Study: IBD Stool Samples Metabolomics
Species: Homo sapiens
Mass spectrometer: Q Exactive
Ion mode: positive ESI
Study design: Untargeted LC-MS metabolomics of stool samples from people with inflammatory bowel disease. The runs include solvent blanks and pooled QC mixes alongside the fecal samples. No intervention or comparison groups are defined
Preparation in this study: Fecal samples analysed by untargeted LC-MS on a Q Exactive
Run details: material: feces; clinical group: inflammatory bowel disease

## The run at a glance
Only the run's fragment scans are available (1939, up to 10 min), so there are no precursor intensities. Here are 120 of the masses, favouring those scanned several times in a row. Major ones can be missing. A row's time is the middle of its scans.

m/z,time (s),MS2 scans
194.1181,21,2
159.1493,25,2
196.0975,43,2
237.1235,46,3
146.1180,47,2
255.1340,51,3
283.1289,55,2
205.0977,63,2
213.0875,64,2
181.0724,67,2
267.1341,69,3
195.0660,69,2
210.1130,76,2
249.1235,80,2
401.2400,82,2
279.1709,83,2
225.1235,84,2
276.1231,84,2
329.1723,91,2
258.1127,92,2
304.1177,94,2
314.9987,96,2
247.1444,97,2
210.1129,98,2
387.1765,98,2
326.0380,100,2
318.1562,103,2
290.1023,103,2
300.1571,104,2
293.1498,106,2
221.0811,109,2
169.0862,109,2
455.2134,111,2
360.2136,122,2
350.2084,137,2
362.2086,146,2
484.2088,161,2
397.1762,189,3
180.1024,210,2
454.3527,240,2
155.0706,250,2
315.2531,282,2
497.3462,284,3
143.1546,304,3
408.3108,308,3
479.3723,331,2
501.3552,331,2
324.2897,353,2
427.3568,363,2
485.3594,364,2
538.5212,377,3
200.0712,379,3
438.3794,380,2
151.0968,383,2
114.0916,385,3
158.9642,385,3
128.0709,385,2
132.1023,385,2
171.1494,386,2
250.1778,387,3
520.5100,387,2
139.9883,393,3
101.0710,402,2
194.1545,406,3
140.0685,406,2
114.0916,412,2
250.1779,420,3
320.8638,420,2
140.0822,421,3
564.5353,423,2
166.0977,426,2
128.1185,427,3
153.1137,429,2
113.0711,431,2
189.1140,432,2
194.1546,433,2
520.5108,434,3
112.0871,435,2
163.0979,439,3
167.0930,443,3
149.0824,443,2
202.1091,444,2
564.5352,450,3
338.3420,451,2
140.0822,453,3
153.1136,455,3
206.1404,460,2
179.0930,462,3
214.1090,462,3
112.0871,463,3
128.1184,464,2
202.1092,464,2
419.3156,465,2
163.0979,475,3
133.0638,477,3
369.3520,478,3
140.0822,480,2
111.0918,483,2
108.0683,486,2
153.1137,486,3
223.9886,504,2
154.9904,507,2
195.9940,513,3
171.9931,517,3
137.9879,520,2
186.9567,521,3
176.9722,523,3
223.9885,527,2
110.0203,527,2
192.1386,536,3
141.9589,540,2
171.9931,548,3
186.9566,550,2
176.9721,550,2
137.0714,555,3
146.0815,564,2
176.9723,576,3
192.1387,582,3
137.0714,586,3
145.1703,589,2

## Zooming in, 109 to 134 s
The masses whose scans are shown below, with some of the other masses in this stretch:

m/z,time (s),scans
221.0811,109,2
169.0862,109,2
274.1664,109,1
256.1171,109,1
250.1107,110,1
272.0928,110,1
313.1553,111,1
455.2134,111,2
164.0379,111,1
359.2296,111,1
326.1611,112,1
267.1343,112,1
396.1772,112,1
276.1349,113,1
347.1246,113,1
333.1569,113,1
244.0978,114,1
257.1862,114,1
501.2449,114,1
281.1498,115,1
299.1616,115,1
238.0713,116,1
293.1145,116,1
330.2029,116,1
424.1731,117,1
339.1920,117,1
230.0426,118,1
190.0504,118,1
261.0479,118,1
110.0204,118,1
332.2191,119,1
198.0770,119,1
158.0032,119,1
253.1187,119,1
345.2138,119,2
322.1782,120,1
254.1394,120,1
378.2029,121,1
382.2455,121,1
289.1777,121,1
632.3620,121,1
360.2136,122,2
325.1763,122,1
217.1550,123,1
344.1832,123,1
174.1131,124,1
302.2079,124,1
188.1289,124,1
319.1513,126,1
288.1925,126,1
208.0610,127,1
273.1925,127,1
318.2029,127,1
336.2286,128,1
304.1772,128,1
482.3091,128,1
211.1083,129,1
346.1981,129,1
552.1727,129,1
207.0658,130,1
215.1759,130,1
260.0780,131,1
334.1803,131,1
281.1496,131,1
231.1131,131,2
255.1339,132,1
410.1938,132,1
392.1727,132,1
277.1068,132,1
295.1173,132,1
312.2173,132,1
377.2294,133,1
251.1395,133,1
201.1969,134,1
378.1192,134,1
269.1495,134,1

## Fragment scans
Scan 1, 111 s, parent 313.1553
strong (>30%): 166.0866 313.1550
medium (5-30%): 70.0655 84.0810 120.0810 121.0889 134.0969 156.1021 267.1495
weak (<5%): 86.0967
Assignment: Ion C18H21N2O3+, likely [M+H]+ of C18H20N2O3; structure open. Class: Carboxylic acids and derivatives.
Possible structures for C18H20N2O3 [M+H]+ (probability):
Phe-Phe, NC(Cc1ccccc1)C(=O)NC(Cc1ccccc1)C(=O)O 14%
none of these 86%
Peak formulas, by exact mass:
70.0655 = C4H8N+
84.0810 = C5H10N+
86.0967 = C5H12N+
120.0810 = C8H10N+
121.0889 = C8H11N+•
134.0969 = C9H12N+
156.1021 = C8H14NO2+
166.0866 = C9H12NO2+
267.1495 = C17H19N2O+
313.1550 = C18H21N2O3+ precursor

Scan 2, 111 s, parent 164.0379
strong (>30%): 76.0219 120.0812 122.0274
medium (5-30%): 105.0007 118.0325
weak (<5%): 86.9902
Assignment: Ion C5H10NO3S+, likely [M+H]+ of C5H9NO3S; structure open. Class: Carboxylic acids and derivatives.
Possible structures for C5H9NO3S [M+H]+ (probability):
N-acetyl-l-cysteine, CC(=O)NC(CS)C(=O)O 44%
S-Acetyl-Cysteine, CC(=O)SCC(N)C(=O)O 5%
none of these 51%
Peak formulas, by exact mass:
76.0219 = C2H6NS+
86.9902 = C3H3OS+
105.0007 = C3H5O2S+
118.0325 = C4H8NOS+
122.0274 = C3H8NO2S+

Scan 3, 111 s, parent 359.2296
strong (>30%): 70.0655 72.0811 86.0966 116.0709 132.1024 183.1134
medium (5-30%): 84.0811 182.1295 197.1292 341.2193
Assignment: Ion C16H31N4O5+, likely [M+H]+ of C16H30N4O5; structure open.
Peak formulas, by exact mass:
70.0655 = C4H8N+
72.0811 = C4H10N+
84.0811 = C5H10N+
86.0966 = C5H12N+
116.0709 = C5H10NO2+
132.1024 = C6H14NO2+
182.1295 = C9H16N3O+
183.1134 = C9H15N2O2+
197.1292 = C10H17N2O2+
341.2193 = C16H29N4O4+

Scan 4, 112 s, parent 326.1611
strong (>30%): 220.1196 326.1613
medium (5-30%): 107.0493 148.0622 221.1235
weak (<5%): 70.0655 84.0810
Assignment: Ion formula probably C17H20N5O2+.
Possible structures for C17H19N5O2 [M+H]+ (probability):
4-[[[9-(oxan-2-yl)purin-6-yl]amino]methyl]phenol, Oc1ccc(CNc2ncnc3c2ncn3C2CCCCO2)cc1 43%
2-[[[9-(oxan-2-yl)purin-6-yl]amino]methyl]phenol, Oc1ccccc1CNc1ncnc2c1ncn2C1CCCCO1 3%
none of these 54%
Peak formulas, by exact mass:
70.0655 = C4H8N+
84.0810 = C5H10N+
107.0493 = C7H7O+
148.0622 = C6H6N5+
220.1196 = C10H14N5O+
326.1613 = C17H20N5O2+ precursor

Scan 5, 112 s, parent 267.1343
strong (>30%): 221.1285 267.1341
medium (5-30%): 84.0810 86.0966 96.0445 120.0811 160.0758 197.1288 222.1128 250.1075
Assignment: Ion C13H19N2O4+, likely [M+H]+ of C13H18N2O4; structure open.
Possible structures for C13H18N2O4 [M+H]+ (probability):
H-Thr-Phe-OH, CC(O)C(N)C(=O)NC(Cc1ccccc1)C(=O)O 18%
CC(CC(N)=O)NC(Cc1ccc(O)cc1)C(=O)O 14%
CCC(C)C(NC(=O)c1cc(N)ccc1O)C(=O)O (in silico) 3%
none of these 65%
Peak formulas, by exact mass:
84.0810 = C5H10N+
86.0966 = C5H12N+
96.0445 = C5H6NO+
120.0811 = C8H10N+
160.0758 = C10H10NO+
197.1288 = C10H17N2O2+
221.1285 = C12H17N2O2+
222.1128 = C12H16NO3+
250.1075 = C13H16NO4+
267.1341 = C13H19N2O4+ precursor

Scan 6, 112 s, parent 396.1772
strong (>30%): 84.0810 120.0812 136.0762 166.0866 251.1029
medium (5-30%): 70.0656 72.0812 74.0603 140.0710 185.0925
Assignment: Ion C18H26N3O7+, likely [M+H]+ of C18H25N3O7; structure open.
Possible structures for C18H25N3O7 [M+H]+ (probability):
Asp-Tyr-Val, CC(C)C(NC(=O)C(Cc1ccc(O)cc1)NC(=O)C(N)CC(=O)O)C(=O)O 13%
none of these 87%
Peak formulas, by exact mass:
70.0656 = C4H8N+
72.0812 = C4H10N+
74.0603 = C3H8NO+
84.0810 = C5H10N+
120.0812 = C8H10N+
136.0762 = C8H10NO+
140.0710 = C7H10NO2+
166.0866 = C9H12NO2+
185.0925 = C8H13N2O3+
251.1029 = C12H15N2O4+

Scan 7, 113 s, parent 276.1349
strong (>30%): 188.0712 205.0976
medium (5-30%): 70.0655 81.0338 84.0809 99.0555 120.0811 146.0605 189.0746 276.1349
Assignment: [M+H]+ of C14H17N3O3; probably Alanyl-tryptophan, CC(N)C(=O)NC(Cc1c[nH]c2ccccc12)C(=O)O or a near isomer.
Peak formulas, by exact mass:
70.0655 = C4H8N+
81.0338 = C5H5O+
84.0809 = C5H10N+
99.0555 = C4H7N2O+
120.0811 = C8H10N+
146.0605 = C9H8NO+
188.0712 = C11H10NO2+
205.0976 = C11H13N2O2+
276.1349 = C14H18N3O3+ precursor

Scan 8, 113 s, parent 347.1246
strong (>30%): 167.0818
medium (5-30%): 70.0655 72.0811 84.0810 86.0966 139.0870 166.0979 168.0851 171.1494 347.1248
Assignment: Small ions: 167.0818 C8H11N2O2+, 166.0979 C8H12N3O+, 139.0870 C7H11N2O+, 86.0966 C5H12N+, 84.0810 C5H10N+, 72.0811 C4H10N+, 70.0655 C4H8N+.

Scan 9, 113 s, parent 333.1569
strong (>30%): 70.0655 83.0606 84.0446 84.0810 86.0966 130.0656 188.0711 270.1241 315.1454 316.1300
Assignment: [M+H]+ of C16H20N4O4; a weak lead is Glutaminyl-tryptophan, NC(=O)CCC(N)C(=O)NC(Cc1c[nH]c2ccccc12)C(=O)O or something close to it.
Peak formulas, by exact mass:
70.0655 = C4H8N+
83.0606 = C4H7N2+
84.0446 = C4H6NO+
84.0810 = C5H10N+
86.0966 = C5H12N+
130.0656 = C9H8N+
188.0711 = C11H10NO2+
270.1241 = C15H16N3O2+
315.1454 = C16H19N4O3+
316.1300 = C16H18N3O4+

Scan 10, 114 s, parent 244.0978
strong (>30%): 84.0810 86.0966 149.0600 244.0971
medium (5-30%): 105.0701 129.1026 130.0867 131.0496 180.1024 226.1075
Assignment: Ion formula probably C14H14NO3+. Possibly formed in the source.

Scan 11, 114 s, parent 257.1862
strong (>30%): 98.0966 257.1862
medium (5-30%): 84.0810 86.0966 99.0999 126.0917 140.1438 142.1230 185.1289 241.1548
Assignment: Ion C13H25N2O3+, likely [M+H]+ of C13H24N2O3; structure open. Class: Carboxylic acids and derivatives.
Peak formulas, by exact mass:
84.0810 = C5H10N+
86.0966 = C5H12N+
98.0966 = C6H12N+
126.0917 = C7H12NO+
140.1438 = C9H18N+
142.1230 = C8H16NO+
185.1289 = C9H17N2O2+
241.1548 = C12H21N2O3+
257.1862 = C13H25N2O3+ precursor

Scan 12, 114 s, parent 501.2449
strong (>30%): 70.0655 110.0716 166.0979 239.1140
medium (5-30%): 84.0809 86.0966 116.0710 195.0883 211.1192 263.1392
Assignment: Ion C24H33N6O6+, likely [M+H]+ of C24H32N6O6; structure open.
Possible structures for C24H32N6O6 [M+H]+ (probability):
CC(O)C(NC(=O)C(N)Cc1cnc[nH]1)C(=O)N1CCCC1C(=O)NC(Cc1ccccc1)C(=O)O (in silico) 21%
none of these 79%
Peak formulas, by exact mass:
70.0655 = C4H8N+
84.0809 = C5H10N+
86.0966 = C5H12N+
110.0716 = C5H8N3+
116.0710 = C5H10NO2+
166.0979 = C8H12N3O+
195.0883 = C8H11N4O2+
211.1192 = C9H15N4O2+
239.1140 = C10H15N4O3+
263.1392 = C14H19N2O3+

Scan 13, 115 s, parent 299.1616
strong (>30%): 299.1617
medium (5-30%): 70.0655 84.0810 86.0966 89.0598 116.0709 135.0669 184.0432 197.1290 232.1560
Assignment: Ion formula probably C15H19N6O+.
Possible structures for C15H18N6O [M+H]+ (probability):
CC1CCN(C(=O)CC#N)CC1Nc1ncnc2[nH]ccc12 39%
none of these 61%
Peak formulas, by exact mass:
70.0655 = C4H8N+
84.0810 = C5H10N+
86.0966 = C5H12N+
135.0669 = C6H7N4+
232.1560 = C12H18N5+
299.1617 = C15H19N6O+ precursor

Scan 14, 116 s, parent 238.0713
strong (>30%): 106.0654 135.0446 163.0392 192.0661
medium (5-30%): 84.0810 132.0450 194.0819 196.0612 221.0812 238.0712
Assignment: [M+H]+ of C11H11NO5; best candidate, uncertain: 3-[[carboxy(phenyl)methyl]amino]-3-oxopropanoic acid, O=C(O)CC(=O)NC(C(=O)O)c1ccccc1. Class: Carboxylic acids and derivatives.
Possible structures for C11H11NO5 [M+H]+ (probability):
3-[[carboxy(phenyl)methyl]amino]-3-oxopropanoic acid, O=C(O)CC(=O)NC(C(=O)O)c1ccccc1 66%
none of these 34%
Peak formulas, by exact mass:
106.0654 = C7H8N+
132.0450 = C8H6NO+
135.0446 = C8H7O2+
163.0392 = C9H7O3+
192.0661 = C10H10NO3+
194.0819 = C10H12NO3+
196.0612 = C9H10NO4+
238.0712 = C11H12NO5+ precursor

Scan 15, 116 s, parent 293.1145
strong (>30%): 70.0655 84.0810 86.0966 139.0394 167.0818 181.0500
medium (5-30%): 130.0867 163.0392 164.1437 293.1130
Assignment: Ion C14H17N2O5+, likely [M+H]+ of C14H16N2O5; structure open. Class: Carboxylic acids and derivatives.
Peak formulas, by exact mass:
70.0655 = C4H8N+
84.0810 = C5H10N+
86.0966 = C5H12N+
130.0867 = C6H12NO2+
139.0394 = C7H7O3+
163.0392 = C9H7O3+
167.0818 = C8H11N2O2+
181.0500 = C9H9O4+
293.1130 = C14H17N2O5+ precursor

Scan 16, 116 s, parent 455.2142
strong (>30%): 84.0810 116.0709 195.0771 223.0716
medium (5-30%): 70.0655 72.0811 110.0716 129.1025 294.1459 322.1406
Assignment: Small ions: 129.1025 C6H13N2O+, 116.0709 C5H10NO2+, 110.0716 C5H8N3+, 84.0810 C5H10N+, 72.0811 C4H10N+, 70.0655 C4H8N+. Possible markers: 84.0810 (lysine or pipecolate immonium), 70.0655 (proline immonium). Tentative formulas, best first: C20H31N4O8+, score 0.25.

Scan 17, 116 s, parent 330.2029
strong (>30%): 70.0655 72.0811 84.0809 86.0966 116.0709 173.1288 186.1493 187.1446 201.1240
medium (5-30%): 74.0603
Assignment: Ion C15H28N3O5+, likely [M+H]+ of C15H27N3O5; structure open. This scan alone may not settle the call.
Possible structures for C15H27N3O5 [M+H]+ (probability):
Thr-Ile-Pro, CCC(C)C(NC(=O)C(N)C(C)O)C(=O)N1CCCC1C(=O)O 11%
Thr-Leu-Pro, CC(C)CC(NC(=O)C(N)C(C)O)C(=O)N1CCCC1C(=O)O 6%
none of these 83%
Peak formulas, by exact mass:
70.0655 = C4H8N+
72.0811 = C4H10N+
74.0603 = C3H8NO+
84.0809 = C5H10N+
86.0966 = C5H12N+
116.0709 = C5H10NO2+
173.1288 = C8H17N2O2+
186.1493 = C10H20NO2+
187.1446 = C9H19N2O2+
201.1240 = C9H17N2O3+

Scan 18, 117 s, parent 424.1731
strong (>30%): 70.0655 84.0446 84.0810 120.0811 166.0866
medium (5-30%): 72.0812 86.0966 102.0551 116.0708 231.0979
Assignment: [M+H]+ of C19H25N3O8; probably Glu-Glu-Phe, NC(CCC(=O)O)C(=O)NC(CCC(=O)O)C(=O)NC(Cc1ccccc1)C(=O)O or a near isomer.
Peak formulas, by exact mass:
70.0655 = C4H8N+
72.0812 = C4H10N+
84.0446 = C4H6NO+
84.0810 = C5H10N+
86.0966 = C5H12N+
102.0551 = C4H8NO2+
116.0708 = C5H10NO2+
120.0811 = C8H10N+
166.0866 = C9H12NO2+
231.0979 = C9H15N2O5+

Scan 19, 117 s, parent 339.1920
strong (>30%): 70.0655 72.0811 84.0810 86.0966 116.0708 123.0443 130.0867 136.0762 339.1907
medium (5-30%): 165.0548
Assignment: Ion formula probably C17H27N2O5+.
Peak formulas, by exact mass:
70.0655 = C4H8N+
72.0811 = C4H10N+
84.0810 = C5H10N+
86.0966 = C5H12N+
116.0708 = C5H10NO2+
123.0443 = C7H7O2+
130.0867 = C6H12NO2+
136.0762 = C8H10NO+
165.0548 = C9H9O3+
339.1907 = C17H27N2O5+ precursor

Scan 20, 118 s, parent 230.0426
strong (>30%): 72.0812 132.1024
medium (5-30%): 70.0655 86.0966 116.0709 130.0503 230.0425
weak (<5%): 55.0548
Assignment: Ion formula probably C10H9NNaO4+. Another ion of the same compound would help confirm this. Some main peaks are unassigned, so the spectrum may be mixed.

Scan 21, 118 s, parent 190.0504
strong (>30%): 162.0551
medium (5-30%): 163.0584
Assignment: [M+H]+ of C10H7NO3; best candidate, uncertain: Kynurenic acid, O=C(O)c1cc(=O)c2ccccc2[nH]1. Class: Quinolines and derivatives.
Possible structures for C10H7NO3 [M+H]+ (probability):
Kynurenic acid, O=C(O)c1cc(=O)c2ccccc2[nH]1 52%
8-hydroxy-2-quinolinecarboxylic acid, O=C(O)c1ccc2cccc(O)c2n1 5%
none of these 43%
Peak formulas, by exact mass:
162.0551 = C9H8NO2+

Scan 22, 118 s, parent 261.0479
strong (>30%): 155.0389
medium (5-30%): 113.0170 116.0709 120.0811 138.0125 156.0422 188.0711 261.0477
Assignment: Ion C8H13N4O2S2+, likely [M+H]+ of C8H12N4O2S2; structure open. Class: Azoles.
Possible structures for C8H12N4O2S2 [M+H]+ (probability):
NC(N)=Nc1nc(CSCCC(=O)O)cs1 48%
COC(=O)CSCc1csc(N=C(N)N)n1 (in silico) 8%
none of these 44%
Peak formulas, by exact mass:
113.0170 = C4H5N2S+
116.0709 = C5H10NO2+
138.0125 = C5H4N3S+
155.0389 = C5H7N4S+
261.0477 = C8H13N4O2S2+ precursor

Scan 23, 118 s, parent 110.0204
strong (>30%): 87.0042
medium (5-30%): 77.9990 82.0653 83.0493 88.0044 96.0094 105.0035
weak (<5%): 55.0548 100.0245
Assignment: Reads as inorganic or metal-containing ion.

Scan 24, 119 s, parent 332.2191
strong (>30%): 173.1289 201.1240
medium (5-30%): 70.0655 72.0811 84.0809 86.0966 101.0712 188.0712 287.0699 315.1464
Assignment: Ion C15H30N3O5+, likely [M+H]+ of C15H29N3O5; structure open. This scan alone may not settle the call.
Peak formulas, by exact mass:
70.0655 = C4H8N+
72.0811 = C4H10N+
84.0809 = C5H10N+
86.0966 = C5H12N+
101.0712 = C4H9N2O+
173.1289 = C8H17N2O2+
201.1240 = C9H17N2O3+

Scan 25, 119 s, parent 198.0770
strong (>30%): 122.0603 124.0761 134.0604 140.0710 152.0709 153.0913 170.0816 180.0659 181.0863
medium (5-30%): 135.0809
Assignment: Ion formula probably C9H12NO4+.
Peak formulas, by exact mass:
122.0603 = C7H8NO+
124.0761 = C7H10NO+
134.0604 = C8H8NO+
140.0710 = C7H10NO2+
152.0709 = C8H10NO2+
170.0816 = C8H12NO3+
180.0659 = C9H10NO3+

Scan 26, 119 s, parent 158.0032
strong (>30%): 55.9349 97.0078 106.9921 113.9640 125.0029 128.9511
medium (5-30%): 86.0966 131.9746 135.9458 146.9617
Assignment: Likely iron adduct ion: FeC5H10O2+. This scan alone may not settle the call.

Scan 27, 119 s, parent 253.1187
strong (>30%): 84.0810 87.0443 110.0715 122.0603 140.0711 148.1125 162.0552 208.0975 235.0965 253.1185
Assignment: Ion C12H17N2O4+, likely [M+H]+ of C12H16N2O4; structure open.
Peak formulas, by exact mass:
84.0810 = C5H10N+
87.0443 = C4H7O2+
122.0603 = C7H8NO+
140.0711 = C7H10NO2+
148.1125 = C10H14N+
162.0552 = C9H8NO2+
208.0975 = C11H14NO3+
253.1185 = C12H17N2O4+ precursor

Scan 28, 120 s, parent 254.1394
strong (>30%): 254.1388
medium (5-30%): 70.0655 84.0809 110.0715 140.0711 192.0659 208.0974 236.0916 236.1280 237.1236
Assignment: Ion formula probably C13H20NO4+.
Peak formulas, by exact mass:
70.0655 = C4H8N+
84.0809 = C5H10N+
140.0711 = C7H10NO2+
192.0659 = C10H10NO3+
208.0974 = C11H14NO3+
236.1280 = C13H18NO3+
254.1388 = C13H20NO4+ precursor

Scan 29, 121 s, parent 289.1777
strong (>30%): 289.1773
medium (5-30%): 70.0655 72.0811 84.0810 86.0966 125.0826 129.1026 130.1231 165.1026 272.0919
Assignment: Small ions: 130.1231 C7H16NO+, 129.1026 C6H13N2O+, 125.0826 C5H9N4+, 86.0966 C5H12N+, 84.0810 C5H10N+, 72.0811 C4H10N+, 70.0655 C4H8N+. Possible markers: 86.0966 (leucine or isoleucine immonium), 84.0810 (lysine or pipecolate immonium), 70.0655 (proline immonium).

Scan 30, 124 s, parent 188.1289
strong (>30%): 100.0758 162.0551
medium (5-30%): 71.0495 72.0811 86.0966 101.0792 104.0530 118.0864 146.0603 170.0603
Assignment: Ion formula probably C9H18NO3+. This scan alone may not settle the call.
Peak formulas, by exact mass:
71.0495 = C4H7O+
72.0811 = C4H10N+
86.0966 = C5H12N+
100.0758 = C5H10NO+
118.0864 = C5H12NO2+

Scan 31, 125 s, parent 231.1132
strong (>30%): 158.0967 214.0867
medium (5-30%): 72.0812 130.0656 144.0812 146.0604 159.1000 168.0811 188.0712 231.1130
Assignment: Neutral formula C13H14N2O2 ([M+H]+); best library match Tetrahydroharman-3-carboxylic acid, SMILES CC1NC(C(=O)O)Cc2c1[nH]c1ccccc21. Belongs to Alkaloids and derivatives > Harmala alkaloids.
Peak formulas, by exact mass:
130.0656 = C9H8N+ indolylmethyl (quinolinium)
144.0812 = C10H10N+
146.0604 = C9H8NO+
158.0967 = C11H12N+
168.0811 = C12H10N+
188.0712 = C11H10NO2+
214.0867 = C13H12NO2+
231.1130 = C13H15N2O2+ precursor

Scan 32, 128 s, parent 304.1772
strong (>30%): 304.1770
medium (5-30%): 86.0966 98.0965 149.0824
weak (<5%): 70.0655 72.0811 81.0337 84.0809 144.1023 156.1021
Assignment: [M+H]+ of C15H21N5O2; best candidate, uncertain: CC1CCN(C(=O)CO)CC1N(C)c1ncnc2[nH]ccc12. Class: Piperidines.
Possible structures for C15H21N5O2 [M+H]+ (probability):
CC1CCN(C(=O)CO)CC1N(C)c1ncnc2[nH]ccc12 59%
none of these 41%
Peak formulas, by exact mass:
70.0655 = C4H8N+
72.0811 = C4H10N+
81.0337 = C5H5O+
84.0809 = C5H10N+
86.0966 = C5H12N+
98.0965 = C6H12N+
144.1023 = C7H14NO2+
149.0824 = C7H9N4+
156.1021 = C8H14NO2+
304.1770 = C15H22N5O2+ precursor

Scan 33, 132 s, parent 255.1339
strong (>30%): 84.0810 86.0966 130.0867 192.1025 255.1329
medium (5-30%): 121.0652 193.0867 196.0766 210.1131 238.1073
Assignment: Ion C12H19N2O4+, likely [M+H]+ of C12H18N2O4; structure open. Class: Carboxylic acids and derivatives.
Possible structures for C12H18N2O4 [M+H]+ (probability):
Furosine, NC(CCCCNCC(=O)c1ccco1)C(=O)O 18%
Pyridosine, Cc1cc(=O)c(O)cn1CCCCC(N)C(=O)O 8%
2-amino-6-[[2-(furan-2-yl)acetyl]amino]hexanoic acid, NC(CCCCNC(=O)Cc1ccco1)C(=O)O 3%
none of these 71%
Peak formulas, by exact mass:
84.0810 = C5H10N+
86.0966 = C5H12N+
121.0652 = C8H9O+
130.0867 = C6H12NO2+
192.1025 = C11H14NO2+
193.0867 = C11H13O3+
210.1131 = C11H16NO3+
238.1073 = C12H16NO4+
255.1329 = C12H19N2O4+ precursor

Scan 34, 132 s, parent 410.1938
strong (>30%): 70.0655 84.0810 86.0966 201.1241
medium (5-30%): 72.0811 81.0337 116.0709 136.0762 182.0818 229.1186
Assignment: [M+H]+ of C19H27N3O7; a weak lead is Asp-Ile-Tyr, CCC(C)C(NC(=O)C(N)CC(=O)O)C(=O)NC(Cc1ccc(O)cc1)C(=O)O or something close to it. Class: Polypeptides.
Possible structures for C19H27N3O7 [M+H]+ (probability):
Asp-Ile-Tyr, CCC(C)C(NC(=O)C(N)CC(=O)O)C(=O)NC(Cc1ccc(O)cc1)C(=O)O 32%
Asp-Leu-Tyr, CC(C)CC(NC(=O)C(N)CC(=O)O)C(=O)NC(Cc1ccc(O)cc1)C(=O)O 8%
none of these 60%
Peak formulas, by exact mass:
70.0655 = C4H8N+
72.0811 = C4H10N+
81.0337 = C5H5O+
84.0810 = C5H10N+
86.0966 = C5H12N+
116.0709 = C5H10NO2+
136.0762 = C8H10NO+
182.0818 = C9H12NO3+
201.1241 = C9H17N2O3+
229.1186 = C10H17N2O4+

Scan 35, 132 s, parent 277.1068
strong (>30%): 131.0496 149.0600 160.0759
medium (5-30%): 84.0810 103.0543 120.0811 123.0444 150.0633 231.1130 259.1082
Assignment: Neutral losses: C6H10O4 to 131.0496. Small ions: 123.0444 C7H7O2+, 120.0811 C8H10N+, 103.0543 C8H7+, 84.0810 C5H10N+. Possible markers: 120.0811 (phenylalanine immonium), 84.0810 (lysine or pipecolate immonium).

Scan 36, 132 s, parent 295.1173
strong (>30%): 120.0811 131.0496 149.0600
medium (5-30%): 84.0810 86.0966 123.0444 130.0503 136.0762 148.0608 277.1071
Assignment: Neutral losses: H2O to 277.1071, C6H10O4 to 149.0600. Small ions: 148.0608 C5H10NO4+, 136.0762 C8H10NO+, 130.0503 C5H8NO3+, 123.0444 C7H7O2+, 120.0811 C8H10N+, 86.0966 C5H12N+, 84.0810 C5H10N+. Possible markers: 136.0762 (tyrosine immonium), 120.0811 (phenylalanine immonium), 86.0966 (leucine or isoleucine immonium).

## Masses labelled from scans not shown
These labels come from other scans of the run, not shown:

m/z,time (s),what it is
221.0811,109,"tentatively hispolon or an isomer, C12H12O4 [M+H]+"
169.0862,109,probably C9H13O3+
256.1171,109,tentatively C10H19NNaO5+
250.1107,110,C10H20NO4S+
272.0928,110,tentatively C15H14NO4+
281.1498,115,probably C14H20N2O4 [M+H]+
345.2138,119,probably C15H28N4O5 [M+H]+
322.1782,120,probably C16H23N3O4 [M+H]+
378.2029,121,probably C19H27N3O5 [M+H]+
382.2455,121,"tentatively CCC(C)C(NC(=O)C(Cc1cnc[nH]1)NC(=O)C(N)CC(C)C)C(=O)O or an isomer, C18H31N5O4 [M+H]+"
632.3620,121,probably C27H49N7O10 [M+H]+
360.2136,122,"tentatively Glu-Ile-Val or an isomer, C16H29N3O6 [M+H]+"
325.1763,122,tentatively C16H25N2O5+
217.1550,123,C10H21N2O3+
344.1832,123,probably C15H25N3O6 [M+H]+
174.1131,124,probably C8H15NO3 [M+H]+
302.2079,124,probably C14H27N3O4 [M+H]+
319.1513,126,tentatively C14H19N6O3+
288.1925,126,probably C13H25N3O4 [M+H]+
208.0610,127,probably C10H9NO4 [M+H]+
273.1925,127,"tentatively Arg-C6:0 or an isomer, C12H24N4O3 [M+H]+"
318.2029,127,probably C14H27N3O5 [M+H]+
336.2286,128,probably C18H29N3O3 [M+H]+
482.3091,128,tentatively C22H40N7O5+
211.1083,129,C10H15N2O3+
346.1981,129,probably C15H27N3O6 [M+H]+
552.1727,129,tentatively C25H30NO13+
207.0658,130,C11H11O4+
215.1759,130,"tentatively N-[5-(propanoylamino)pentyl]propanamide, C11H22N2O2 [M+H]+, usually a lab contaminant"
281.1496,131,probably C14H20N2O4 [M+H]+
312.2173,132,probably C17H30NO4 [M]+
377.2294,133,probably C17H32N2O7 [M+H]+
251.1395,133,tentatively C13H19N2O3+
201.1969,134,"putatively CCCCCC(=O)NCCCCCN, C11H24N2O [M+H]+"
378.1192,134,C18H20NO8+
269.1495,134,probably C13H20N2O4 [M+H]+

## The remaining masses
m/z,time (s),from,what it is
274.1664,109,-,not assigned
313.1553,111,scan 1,probably C18H20N2O3 [M+H]+
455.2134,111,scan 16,not assigned
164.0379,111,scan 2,probably C5H9NO3S [M+H]+
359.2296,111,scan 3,probably C16H30N4O5 [M+H]+
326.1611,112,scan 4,tentatively C17H20N5O2+
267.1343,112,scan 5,probably C13H18N2O4 [M+H]+
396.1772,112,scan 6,probably C18H25N3O7 [M+H]+
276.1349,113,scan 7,"likely Alanyl-tryptophan or an isomer, C14H17N3O3 [M+H]+"
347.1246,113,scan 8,not assigned
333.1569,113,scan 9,"tentatively Glutaminyl-tryptophan or an isomer, C16H20N4O4 [M+H]+"
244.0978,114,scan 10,tentatively C14H14NO3+
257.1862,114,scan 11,probably C13H24N2O3 [M+H]+
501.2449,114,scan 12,probably C24H32N6O6 [M+H]+
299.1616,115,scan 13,tentatively C15H19N6O+
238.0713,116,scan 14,"tentatively 3-[[carboxy(phenyl)methyl]amino]-3-oxopropanoic acid, C11H11NO5 [M+H]+"
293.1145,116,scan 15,probably C14H16N2O5 [M+H]+
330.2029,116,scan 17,probably C15H27N3O5 [M+H]+
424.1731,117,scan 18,"likely Glu-Glu-Phe or an isomer, C19H25N3O8 [M+H]+"
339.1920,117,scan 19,tentatively C17H27N2O5+
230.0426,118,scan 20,tentatively C10H9NNaO4+ (the spectrum may be mixed)
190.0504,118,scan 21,"tentatively Kynurenic acid, C10H7NO3 [M+H]+"
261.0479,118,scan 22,probably C8H12N4O2S2 [M+H]+
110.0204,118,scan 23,probably an inorganic or metal-containing ion
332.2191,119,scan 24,probably C15H29N3O5 [M+H]+
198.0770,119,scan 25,tentatively C9H12NO4+
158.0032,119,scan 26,probably an iron adduct ion
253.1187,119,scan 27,probably C12H16N2O4 [M+H]+
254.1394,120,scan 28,tentatively C13H20NO4+
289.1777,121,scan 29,not assigned
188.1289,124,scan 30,tentatively C9H18NO3+
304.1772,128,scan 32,"tentatively CC1CCN(C(=O)CO)CC1N(C)c1ncnc2[nH]ccc12, C15H21N5O2 [M+H]+"
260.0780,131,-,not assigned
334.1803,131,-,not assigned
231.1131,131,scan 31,"putatively Tetrahydroharman-3-carboxylic acid, C13H14N2O2 [M+H]+"
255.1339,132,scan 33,probably C12H18N2O4 [M+H]+
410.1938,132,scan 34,"tentatively Asp-Ile-Tyr or an isomer, C19H27N3O7 [M+H]+"
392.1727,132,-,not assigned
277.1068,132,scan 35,not assigned
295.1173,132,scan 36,not assigned